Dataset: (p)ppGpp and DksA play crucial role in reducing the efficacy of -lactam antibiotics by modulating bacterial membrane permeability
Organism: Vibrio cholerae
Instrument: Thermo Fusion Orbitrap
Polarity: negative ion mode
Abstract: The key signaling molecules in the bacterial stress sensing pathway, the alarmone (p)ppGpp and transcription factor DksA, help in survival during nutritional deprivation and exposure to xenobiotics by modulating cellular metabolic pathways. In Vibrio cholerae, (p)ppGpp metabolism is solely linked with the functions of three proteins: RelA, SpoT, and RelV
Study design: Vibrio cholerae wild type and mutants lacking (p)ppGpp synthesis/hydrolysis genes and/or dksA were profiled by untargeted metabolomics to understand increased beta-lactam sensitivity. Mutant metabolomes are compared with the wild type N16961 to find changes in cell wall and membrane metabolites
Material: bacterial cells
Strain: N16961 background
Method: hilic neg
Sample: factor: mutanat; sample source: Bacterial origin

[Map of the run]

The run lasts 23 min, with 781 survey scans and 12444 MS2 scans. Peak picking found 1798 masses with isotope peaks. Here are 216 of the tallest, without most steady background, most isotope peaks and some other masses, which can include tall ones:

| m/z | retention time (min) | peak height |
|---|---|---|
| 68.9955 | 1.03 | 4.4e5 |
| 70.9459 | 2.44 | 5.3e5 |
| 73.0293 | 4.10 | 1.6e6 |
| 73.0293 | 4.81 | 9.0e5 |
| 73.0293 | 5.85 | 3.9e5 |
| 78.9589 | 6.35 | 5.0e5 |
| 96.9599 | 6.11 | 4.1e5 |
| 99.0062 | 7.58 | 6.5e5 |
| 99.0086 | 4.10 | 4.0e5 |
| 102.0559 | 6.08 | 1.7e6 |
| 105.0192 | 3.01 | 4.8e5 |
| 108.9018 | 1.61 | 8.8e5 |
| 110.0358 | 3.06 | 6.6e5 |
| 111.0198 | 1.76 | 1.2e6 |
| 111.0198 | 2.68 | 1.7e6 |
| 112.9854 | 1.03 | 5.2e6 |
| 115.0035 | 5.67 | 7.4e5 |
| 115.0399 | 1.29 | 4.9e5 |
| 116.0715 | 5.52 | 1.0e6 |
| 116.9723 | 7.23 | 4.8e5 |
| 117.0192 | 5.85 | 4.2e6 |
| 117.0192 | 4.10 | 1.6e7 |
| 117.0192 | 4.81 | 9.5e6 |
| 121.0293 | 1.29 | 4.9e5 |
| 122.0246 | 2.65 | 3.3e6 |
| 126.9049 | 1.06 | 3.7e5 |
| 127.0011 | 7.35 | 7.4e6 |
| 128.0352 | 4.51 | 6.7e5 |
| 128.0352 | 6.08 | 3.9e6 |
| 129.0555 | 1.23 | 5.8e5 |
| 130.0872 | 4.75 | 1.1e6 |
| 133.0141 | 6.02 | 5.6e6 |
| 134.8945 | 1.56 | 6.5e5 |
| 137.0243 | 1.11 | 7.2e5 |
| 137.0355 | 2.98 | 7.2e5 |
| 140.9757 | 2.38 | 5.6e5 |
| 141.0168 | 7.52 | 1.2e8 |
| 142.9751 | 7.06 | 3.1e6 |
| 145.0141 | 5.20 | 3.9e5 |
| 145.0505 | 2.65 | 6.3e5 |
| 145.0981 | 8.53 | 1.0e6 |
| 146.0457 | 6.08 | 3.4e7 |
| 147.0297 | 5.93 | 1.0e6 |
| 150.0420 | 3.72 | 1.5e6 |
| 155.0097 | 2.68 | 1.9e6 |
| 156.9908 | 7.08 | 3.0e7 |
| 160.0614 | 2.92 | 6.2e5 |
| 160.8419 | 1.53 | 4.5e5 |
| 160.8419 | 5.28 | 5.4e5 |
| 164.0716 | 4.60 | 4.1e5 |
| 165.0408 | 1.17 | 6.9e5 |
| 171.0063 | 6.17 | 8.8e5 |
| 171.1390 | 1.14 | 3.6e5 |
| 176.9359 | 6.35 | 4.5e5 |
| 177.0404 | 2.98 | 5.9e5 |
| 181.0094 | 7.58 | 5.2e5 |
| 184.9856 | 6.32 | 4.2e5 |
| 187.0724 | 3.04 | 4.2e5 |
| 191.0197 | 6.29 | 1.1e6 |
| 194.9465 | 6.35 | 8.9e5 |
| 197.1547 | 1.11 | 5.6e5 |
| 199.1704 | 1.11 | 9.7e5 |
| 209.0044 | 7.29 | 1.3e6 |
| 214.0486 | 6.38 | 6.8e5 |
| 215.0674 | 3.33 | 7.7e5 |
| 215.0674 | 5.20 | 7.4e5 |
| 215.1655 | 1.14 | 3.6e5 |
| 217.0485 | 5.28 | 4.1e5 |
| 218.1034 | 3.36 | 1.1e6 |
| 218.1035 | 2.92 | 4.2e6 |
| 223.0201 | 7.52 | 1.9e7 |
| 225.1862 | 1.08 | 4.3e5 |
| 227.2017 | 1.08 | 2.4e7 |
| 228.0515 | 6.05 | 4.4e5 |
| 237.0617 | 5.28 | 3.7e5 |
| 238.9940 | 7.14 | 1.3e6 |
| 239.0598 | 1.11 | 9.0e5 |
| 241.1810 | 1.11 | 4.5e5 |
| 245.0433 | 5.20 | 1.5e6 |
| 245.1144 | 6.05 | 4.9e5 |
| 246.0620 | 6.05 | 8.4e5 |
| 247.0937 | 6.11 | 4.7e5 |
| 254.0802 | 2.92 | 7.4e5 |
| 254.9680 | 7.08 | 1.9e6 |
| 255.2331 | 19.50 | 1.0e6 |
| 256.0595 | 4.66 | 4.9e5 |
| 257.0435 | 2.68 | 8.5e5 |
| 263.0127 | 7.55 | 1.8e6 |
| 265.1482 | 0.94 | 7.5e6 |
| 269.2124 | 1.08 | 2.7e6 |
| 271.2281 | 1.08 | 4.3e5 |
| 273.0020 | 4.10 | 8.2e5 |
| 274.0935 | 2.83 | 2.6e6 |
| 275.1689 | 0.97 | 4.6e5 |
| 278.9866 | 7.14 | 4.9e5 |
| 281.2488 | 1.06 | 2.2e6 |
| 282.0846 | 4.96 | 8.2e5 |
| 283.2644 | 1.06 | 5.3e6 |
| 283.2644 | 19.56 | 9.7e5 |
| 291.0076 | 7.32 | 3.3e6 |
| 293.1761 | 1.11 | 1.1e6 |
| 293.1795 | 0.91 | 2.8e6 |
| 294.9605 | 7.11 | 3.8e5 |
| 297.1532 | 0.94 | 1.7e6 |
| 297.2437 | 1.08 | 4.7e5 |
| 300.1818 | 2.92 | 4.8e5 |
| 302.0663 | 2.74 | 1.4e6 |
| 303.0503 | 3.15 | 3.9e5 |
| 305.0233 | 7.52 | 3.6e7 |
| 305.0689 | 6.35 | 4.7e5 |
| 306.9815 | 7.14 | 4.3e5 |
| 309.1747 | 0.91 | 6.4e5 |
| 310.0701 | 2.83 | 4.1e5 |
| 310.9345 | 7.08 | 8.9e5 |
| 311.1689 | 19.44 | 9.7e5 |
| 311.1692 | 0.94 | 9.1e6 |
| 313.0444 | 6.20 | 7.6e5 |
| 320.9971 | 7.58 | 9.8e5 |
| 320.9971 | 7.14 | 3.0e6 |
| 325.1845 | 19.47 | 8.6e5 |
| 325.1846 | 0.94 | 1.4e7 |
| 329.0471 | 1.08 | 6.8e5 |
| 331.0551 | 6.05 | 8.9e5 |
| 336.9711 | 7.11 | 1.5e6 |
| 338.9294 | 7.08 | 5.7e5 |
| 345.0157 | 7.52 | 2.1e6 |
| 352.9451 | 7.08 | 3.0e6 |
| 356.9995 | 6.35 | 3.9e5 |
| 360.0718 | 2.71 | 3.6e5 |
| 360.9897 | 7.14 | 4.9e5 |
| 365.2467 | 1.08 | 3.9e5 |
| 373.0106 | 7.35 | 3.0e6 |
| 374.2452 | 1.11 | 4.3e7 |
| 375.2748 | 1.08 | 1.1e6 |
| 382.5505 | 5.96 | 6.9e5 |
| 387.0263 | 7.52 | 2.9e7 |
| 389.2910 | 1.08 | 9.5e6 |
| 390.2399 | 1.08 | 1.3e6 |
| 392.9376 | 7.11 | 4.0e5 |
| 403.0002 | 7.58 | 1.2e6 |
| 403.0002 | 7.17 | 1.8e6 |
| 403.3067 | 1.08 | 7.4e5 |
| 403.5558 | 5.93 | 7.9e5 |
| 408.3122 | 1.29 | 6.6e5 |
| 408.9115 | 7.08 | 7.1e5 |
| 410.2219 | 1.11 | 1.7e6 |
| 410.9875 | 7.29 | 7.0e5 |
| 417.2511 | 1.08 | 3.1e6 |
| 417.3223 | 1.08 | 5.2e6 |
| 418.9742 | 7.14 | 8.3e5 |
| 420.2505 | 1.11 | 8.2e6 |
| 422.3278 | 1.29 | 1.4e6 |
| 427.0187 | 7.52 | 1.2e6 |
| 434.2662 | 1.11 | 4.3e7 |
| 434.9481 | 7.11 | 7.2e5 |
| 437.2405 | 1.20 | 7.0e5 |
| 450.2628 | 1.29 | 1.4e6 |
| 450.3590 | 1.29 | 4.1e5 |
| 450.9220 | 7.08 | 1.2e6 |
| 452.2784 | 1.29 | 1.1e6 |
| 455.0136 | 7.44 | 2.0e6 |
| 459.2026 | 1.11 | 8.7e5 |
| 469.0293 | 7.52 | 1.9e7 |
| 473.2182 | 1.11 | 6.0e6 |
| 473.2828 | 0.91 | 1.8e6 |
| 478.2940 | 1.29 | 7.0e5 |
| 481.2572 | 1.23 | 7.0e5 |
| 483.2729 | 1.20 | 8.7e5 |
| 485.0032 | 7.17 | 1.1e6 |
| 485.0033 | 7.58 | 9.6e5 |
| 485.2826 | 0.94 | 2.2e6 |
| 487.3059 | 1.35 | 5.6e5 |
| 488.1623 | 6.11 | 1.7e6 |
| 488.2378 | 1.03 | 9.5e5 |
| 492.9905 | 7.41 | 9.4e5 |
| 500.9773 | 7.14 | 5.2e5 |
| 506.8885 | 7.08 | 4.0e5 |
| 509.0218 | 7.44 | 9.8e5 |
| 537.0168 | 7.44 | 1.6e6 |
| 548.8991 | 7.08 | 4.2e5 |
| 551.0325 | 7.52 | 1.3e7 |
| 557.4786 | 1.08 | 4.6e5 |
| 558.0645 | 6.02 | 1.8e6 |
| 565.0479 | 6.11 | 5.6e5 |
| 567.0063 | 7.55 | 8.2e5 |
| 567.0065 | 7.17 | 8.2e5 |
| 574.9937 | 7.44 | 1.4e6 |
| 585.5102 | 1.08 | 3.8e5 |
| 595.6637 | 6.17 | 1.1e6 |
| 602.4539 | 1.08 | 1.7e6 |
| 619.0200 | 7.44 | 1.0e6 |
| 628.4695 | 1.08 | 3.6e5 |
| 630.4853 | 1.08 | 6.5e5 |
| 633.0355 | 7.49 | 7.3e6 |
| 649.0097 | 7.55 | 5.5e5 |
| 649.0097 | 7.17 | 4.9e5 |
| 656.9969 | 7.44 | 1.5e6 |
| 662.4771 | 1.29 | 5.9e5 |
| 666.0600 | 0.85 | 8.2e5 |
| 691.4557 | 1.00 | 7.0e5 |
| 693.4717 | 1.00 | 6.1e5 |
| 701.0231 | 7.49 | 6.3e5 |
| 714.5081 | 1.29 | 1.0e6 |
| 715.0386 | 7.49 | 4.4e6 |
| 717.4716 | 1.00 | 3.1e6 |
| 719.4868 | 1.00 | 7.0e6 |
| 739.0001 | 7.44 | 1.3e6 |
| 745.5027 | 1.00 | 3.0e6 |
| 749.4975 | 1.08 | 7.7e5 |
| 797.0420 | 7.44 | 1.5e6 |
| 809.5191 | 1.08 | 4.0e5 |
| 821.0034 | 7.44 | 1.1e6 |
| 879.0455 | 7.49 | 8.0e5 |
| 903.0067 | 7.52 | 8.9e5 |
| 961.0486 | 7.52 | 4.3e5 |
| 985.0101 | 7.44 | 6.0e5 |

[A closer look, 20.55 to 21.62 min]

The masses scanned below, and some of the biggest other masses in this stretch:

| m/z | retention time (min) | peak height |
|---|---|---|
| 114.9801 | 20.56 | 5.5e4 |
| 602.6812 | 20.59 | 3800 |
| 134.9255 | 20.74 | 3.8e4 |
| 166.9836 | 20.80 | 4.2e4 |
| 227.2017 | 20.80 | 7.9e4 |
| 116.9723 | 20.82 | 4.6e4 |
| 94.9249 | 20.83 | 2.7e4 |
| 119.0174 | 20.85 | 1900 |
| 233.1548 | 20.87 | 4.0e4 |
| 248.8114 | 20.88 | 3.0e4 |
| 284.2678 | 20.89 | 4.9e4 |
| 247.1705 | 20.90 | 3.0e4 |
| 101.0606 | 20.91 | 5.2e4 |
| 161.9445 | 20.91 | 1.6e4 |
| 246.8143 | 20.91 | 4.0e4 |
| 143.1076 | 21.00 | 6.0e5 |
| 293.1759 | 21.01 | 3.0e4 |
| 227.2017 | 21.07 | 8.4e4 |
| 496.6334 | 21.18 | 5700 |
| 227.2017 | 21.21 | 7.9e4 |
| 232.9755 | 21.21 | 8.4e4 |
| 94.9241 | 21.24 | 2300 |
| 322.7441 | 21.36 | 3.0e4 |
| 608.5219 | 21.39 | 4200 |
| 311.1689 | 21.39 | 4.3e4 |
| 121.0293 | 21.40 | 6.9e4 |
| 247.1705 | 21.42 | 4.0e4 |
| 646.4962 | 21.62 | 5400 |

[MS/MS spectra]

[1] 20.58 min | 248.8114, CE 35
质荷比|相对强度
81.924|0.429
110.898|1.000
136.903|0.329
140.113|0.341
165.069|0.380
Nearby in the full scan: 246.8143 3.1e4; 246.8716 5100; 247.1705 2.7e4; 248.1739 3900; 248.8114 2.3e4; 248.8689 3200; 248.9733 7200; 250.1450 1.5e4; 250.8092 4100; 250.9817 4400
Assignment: Reads as inorganic or metal-containing ion. Confidence 0.65.

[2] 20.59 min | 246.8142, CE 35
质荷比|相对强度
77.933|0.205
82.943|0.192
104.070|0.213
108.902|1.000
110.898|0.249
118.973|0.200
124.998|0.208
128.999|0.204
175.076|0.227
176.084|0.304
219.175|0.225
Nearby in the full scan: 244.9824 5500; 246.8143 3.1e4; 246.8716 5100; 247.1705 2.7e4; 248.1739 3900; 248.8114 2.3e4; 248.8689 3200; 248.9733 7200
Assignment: Reads as inorganic or metal-containing ion. This scan alone may not settle the call. Confidence 0.78. The spectrum may be mixed.

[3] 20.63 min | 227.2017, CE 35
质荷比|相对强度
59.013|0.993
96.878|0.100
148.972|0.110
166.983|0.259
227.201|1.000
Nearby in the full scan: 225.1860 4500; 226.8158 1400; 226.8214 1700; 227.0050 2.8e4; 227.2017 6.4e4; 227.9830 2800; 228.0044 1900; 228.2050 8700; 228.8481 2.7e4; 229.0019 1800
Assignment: Ion formula C14H27O2-; adduct and structure open. Confidence 1.00. Likely class: Fatty Acyls.
Peak assignments: 227.201: C14H27O2- precursor; 59.013: C2H3O2-

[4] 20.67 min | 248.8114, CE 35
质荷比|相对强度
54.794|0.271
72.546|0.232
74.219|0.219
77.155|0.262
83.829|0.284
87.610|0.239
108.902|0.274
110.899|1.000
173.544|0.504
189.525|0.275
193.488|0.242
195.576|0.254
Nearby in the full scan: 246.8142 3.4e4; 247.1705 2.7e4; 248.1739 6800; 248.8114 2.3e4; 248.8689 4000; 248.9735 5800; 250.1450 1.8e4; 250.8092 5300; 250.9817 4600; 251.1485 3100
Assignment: Reads as inorganic or metal-containing ion. This scan alone may not settle the call. Confidence 0.78.

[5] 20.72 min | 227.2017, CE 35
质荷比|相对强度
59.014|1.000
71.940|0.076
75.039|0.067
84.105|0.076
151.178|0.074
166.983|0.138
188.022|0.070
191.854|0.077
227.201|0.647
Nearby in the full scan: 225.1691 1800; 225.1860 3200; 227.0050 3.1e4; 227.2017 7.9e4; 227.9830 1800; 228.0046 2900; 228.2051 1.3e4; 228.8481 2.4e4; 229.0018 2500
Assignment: Ion formula C14H27O2-; adduct and structure open. Confidence 1.00.
Peak assignments: 227.201: C14H27O2- precursor; 59.014: C2H3O2-

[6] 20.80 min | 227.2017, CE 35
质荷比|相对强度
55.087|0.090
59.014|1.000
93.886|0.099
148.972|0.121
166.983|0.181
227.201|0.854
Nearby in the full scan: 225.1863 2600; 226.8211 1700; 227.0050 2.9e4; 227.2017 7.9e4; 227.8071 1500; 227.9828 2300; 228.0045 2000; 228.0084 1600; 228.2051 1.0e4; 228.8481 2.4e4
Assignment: Ion formula C14H27O2-; adduct and structure open. Confidence 1.00. Likely class: Fatty Acyls.
Peak assignments: 227.201: C14H27O2- precursor; 59.014: C2H3O2-

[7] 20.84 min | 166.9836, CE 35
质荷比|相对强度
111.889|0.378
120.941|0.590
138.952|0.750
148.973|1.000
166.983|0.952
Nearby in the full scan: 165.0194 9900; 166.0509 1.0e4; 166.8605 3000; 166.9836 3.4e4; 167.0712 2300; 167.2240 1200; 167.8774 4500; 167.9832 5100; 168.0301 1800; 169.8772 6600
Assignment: Reads as inorganic or metal-containing ion. Confidence 0.65.

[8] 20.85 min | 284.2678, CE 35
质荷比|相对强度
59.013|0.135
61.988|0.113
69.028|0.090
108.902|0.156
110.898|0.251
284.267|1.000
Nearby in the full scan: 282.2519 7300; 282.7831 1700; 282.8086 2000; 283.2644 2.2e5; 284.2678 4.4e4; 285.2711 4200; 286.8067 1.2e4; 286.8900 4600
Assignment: Best ion formula, uncertain: C18H35O2-. What was isolated is the M+1 isotope of that ion.

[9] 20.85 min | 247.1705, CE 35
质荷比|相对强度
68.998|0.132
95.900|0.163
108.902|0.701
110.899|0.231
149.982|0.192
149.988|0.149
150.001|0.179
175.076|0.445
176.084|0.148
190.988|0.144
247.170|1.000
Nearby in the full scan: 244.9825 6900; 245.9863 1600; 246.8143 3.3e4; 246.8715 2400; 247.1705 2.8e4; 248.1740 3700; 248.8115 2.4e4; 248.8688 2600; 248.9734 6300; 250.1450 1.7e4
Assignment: Ion formula C16H23O2-; adduct and structure open. This scan alone may not settle the call. Much of the strong signal is not assigned to this ion. The spectrum may be mixed.

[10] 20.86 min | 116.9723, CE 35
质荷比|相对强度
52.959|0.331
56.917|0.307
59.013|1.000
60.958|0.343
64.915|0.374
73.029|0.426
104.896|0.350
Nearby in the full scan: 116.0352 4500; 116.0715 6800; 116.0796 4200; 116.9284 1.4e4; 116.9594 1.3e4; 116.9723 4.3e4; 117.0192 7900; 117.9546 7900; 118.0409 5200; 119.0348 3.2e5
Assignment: Reads as inorganic or metal-containing ion. Confidence 0.65.

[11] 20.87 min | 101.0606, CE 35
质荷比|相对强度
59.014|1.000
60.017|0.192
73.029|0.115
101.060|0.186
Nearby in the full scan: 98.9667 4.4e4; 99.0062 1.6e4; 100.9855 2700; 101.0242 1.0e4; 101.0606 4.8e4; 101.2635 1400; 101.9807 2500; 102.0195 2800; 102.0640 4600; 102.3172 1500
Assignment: Best ion formula, uncertain: C5H9O2-. Confidence 0.51.
Peak assignments: 101.060: C5H9O2- precursor; 73.029: C3H5O2- (loss of C2H4); 59.014: C2H3O2- (loss of C3H6)

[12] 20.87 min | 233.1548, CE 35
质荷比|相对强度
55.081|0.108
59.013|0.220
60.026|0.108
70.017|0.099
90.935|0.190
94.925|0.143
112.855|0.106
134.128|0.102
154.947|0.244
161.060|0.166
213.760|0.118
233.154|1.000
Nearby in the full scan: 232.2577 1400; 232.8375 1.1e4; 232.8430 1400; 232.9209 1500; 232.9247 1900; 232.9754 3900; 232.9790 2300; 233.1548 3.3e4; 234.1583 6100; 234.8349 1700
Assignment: Best ion formula, uncertain: C15H21O2-.

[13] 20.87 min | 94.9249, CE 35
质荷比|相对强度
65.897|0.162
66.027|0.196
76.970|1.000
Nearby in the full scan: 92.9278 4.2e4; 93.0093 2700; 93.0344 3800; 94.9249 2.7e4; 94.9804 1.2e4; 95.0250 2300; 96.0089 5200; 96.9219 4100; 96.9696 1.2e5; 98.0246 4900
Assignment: Reads as inorganic or metal-containing ion. Confidence 0.80.

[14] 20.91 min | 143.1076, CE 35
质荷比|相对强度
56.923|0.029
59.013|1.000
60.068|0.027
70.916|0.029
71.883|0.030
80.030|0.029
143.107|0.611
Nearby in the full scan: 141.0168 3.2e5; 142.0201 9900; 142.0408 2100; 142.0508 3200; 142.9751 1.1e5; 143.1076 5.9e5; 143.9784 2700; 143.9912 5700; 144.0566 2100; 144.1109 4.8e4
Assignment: Likely formula C8H16O2 ([M-H]-, ion C8H15O2-). Confidence 0.95.
Structure candidates for C8H16O2 [M-H]-, most likely first: Hexyl acetate, CCCCCCOC(C)=O 0.25; not listed 0.75
Peak assignments: 143.107: C8H15O2- precursor; 59.013: C2H3O2- (loss of C6H12)

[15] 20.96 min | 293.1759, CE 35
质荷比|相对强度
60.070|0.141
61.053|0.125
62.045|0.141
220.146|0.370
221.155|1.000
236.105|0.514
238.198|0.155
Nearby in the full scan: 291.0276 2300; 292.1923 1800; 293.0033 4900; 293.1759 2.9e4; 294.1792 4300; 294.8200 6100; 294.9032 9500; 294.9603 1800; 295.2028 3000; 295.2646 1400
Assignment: Ion formula C17H25O4-; adduct and structure open. Confidence 1.00.
Peak assignments: 236.105: C13H16O4-•; 221.155: C14H21O2- (loss of C3H4O2); 220.146: C14H20O2-•

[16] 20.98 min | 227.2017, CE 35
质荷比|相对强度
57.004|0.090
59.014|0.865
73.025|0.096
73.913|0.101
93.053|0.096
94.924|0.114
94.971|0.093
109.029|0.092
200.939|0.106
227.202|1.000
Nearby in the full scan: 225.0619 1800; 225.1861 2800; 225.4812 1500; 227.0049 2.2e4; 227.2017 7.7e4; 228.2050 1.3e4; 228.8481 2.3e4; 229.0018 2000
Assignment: Ion formula C14H27O2-; adduct and structure open. Confidence 0.99.
Peak assignments: 227.202: C14H27O2- precursor; 59.014: C2H3O2-

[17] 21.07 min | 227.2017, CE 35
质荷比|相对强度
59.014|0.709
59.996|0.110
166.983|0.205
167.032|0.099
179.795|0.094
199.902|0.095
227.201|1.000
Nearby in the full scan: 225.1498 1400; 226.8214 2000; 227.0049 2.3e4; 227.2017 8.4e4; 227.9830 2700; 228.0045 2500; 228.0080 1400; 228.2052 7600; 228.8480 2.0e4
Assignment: Ion formula C14H27O2-; adduct and structure open. Confidence 0.99.
Peak assignments: 227.201: C14H27O2- precursor; 59.014: C2H3O2-

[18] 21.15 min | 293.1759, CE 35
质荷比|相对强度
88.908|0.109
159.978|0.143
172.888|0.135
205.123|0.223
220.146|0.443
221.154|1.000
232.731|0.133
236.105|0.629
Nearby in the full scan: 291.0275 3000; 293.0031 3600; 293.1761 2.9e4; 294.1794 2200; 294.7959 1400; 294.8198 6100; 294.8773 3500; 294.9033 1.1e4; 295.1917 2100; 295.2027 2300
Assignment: The ion is best explained as C17H25O4-.
Peak assignments: 236.105: C13H16O4-•; 221.154: C14H21O2- (loss of C3H4O2); 220.146: C14H20O2-•; 205.123: C13H17O2- (loss of C4H8O2)

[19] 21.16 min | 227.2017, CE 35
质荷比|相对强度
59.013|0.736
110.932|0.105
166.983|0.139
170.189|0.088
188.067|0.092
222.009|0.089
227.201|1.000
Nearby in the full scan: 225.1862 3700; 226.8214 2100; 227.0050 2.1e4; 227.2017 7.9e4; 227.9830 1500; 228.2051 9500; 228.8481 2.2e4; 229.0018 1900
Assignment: Ion formula C14H27O2-; adduct and structure open. Confidence 1.00.
Peak assignments: 227.201: C14H27O2- precursor; 59.013: C2H3O2-

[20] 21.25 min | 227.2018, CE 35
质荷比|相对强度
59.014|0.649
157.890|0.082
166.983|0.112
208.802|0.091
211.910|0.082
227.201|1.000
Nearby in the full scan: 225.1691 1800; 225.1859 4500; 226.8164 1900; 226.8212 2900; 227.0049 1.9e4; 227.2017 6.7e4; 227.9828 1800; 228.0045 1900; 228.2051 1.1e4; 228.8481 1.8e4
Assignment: Ion formula C14H27O2-; adduct and structure open. Confidence 1.00.
Peak assignments: 227.201: C14H27O2- precursor; 59.014: C2H3O2-

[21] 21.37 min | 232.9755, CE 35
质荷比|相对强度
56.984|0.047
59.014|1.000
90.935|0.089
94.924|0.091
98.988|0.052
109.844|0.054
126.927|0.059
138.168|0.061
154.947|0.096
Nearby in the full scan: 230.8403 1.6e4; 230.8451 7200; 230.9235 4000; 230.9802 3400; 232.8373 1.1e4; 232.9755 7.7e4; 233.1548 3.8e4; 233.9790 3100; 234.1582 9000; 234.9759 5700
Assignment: Formula candidates: C7H5O7S-, score 0.55. The first would be C7H6O7S as [M-H]-.

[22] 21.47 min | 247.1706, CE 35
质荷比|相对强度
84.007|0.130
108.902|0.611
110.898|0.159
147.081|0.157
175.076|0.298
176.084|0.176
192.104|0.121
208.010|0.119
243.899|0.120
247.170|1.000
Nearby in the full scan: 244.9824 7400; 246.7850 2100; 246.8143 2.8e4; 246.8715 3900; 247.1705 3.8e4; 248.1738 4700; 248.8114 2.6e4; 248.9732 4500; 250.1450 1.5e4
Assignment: Best ion formula, uncertain: C16H23O2-.

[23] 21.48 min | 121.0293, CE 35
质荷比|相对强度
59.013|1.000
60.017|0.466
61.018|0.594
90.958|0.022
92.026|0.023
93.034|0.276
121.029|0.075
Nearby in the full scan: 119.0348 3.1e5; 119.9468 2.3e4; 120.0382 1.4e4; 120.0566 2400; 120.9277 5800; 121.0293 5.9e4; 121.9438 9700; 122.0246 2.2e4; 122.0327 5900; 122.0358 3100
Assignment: Likely formula C7H6O2 ([M-H]-, ion C7H5O2-).

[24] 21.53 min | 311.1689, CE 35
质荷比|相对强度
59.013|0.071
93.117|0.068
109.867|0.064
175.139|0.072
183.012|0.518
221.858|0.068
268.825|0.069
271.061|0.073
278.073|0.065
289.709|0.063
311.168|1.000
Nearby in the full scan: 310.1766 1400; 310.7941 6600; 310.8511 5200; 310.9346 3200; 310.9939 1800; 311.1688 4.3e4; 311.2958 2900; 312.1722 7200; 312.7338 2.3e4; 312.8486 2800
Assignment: Likely formula C17H28O3S ([M-H]-, ion C17H27O3S-). Confidence 0.93. Likely class: Benzene and substituted derivatives. This scan alone may not settle the call.
Structure candidates for C17H28O3S [M-H]-, most likely first: 4-undecan-3-ylbenzenesulfonic acid, CCCCCCCCC(CC)c1ccc(S(=O)(=O)O)cc1 0.12; 4-undecan-6-ylbenzenesulfonic acid, CCCCCC(CCCCC)c1ccc(S(=O)(=O)O)cc1 0.10; C11-LAS, CCCCCCC(CCCC)c1ccc(S(=O)(=O)O)cc1 0.06; 4-undecan-2-ylbenzenesulfonic acid, CCCCCCCCCC(C)c1ccc(S(=O)(=O)O)cc1 0.06; not listed 0.66
Peak assignments: 311.168: C17H27O3S- precursor; 183.012: C8H7O3S-; 59.013: C2H3O2-

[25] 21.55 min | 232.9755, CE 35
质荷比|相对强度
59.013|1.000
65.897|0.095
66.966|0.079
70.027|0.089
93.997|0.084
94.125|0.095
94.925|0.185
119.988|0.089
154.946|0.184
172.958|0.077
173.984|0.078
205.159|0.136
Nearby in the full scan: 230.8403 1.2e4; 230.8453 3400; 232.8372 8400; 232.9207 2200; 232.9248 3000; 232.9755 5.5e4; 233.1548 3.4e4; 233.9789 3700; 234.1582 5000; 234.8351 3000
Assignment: Formula candidates: C7H5O7S-, score 0.32.

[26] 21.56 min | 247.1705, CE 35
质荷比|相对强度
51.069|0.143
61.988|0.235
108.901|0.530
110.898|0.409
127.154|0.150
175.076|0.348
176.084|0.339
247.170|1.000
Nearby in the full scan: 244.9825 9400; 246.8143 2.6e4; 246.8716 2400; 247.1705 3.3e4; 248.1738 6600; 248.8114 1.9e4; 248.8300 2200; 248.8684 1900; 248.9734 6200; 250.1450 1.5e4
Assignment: Best ion formula, uncertain: C16H23O2-.

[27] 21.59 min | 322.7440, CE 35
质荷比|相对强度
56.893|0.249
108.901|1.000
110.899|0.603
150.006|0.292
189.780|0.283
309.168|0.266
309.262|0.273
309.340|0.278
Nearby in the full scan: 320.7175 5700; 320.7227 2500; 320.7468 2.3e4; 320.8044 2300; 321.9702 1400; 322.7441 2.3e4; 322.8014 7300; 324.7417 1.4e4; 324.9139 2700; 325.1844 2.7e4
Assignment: Reads as inorganic or metal-containing ion. This scan alone may not settle the call. Confidence 0.78.

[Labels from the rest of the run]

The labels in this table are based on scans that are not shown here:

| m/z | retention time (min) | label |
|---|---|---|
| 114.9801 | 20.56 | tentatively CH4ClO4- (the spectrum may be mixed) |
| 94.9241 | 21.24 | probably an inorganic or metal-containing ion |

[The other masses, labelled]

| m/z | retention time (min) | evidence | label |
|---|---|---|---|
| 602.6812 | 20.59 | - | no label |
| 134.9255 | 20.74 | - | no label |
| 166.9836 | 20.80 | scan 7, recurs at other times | probably an inorganic or metal-containing ion (perhaps background, or a peak's tail) |
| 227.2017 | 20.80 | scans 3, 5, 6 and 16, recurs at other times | C14H27O2- (perhaps background, or a peak's tail) |
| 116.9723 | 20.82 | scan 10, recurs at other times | probably an inorganic or metal-containing ion (perhaps background, or a peak's tail) |
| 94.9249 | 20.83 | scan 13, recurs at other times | probably an inorganic or metal-containing ion (perhaps background, or a peak's tail) |
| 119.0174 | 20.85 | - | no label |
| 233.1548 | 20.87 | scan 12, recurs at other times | tentatively C15H21O2- (perhaps background, or a peak's tail) |
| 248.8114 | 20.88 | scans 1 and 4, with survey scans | probably an isotope peak of 246.8143 |
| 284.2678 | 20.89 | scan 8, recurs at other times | perhaps an isotope peak of C18H35O2- (perhaps background, or a peak's tail) |
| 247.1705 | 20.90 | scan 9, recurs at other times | probably C16H23O2- (the spectrum may be mixed) (perhaps background, or a peak's tail) |
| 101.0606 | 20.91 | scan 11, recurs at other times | tentatively C5H9O2- (perhaps background, or a peak's tail) |
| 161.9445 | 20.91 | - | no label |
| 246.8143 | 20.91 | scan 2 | probably an inorganic or metal-containing ion |
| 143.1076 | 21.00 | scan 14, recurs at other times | probably C8H16O2 [M-H]- (perhaps background, or a peak's tail) |
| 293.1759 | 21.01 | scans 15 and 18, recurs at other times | C17H25O4- (perhaps background, or a peak's tail) |
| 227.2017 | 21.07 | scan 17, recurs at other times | C14H27O2- (perhaps background, or a peak's tail) |
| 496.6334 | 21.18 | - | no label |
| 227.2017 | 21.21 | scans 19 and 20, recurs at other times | C14H27O2- (perhaps background, or a peak's tail) |
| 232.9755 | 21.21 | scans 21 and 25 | no label |
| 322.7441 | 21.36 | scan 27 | probably an inorganic or metal-containing ion |
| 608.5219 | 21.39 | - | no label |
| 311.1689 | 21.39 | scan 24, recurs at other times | probably C17H28O3S [M-H]- (perhaps background, or a peak's tail) |
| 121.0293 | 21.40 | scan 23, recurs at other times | probably C7H6O2 [M-H]- (perhaps background, or a peak's tail) |
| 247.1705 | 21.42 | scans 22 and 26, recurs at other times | tentatively C16H23O2- (perhaps background, or a peak's tail) |
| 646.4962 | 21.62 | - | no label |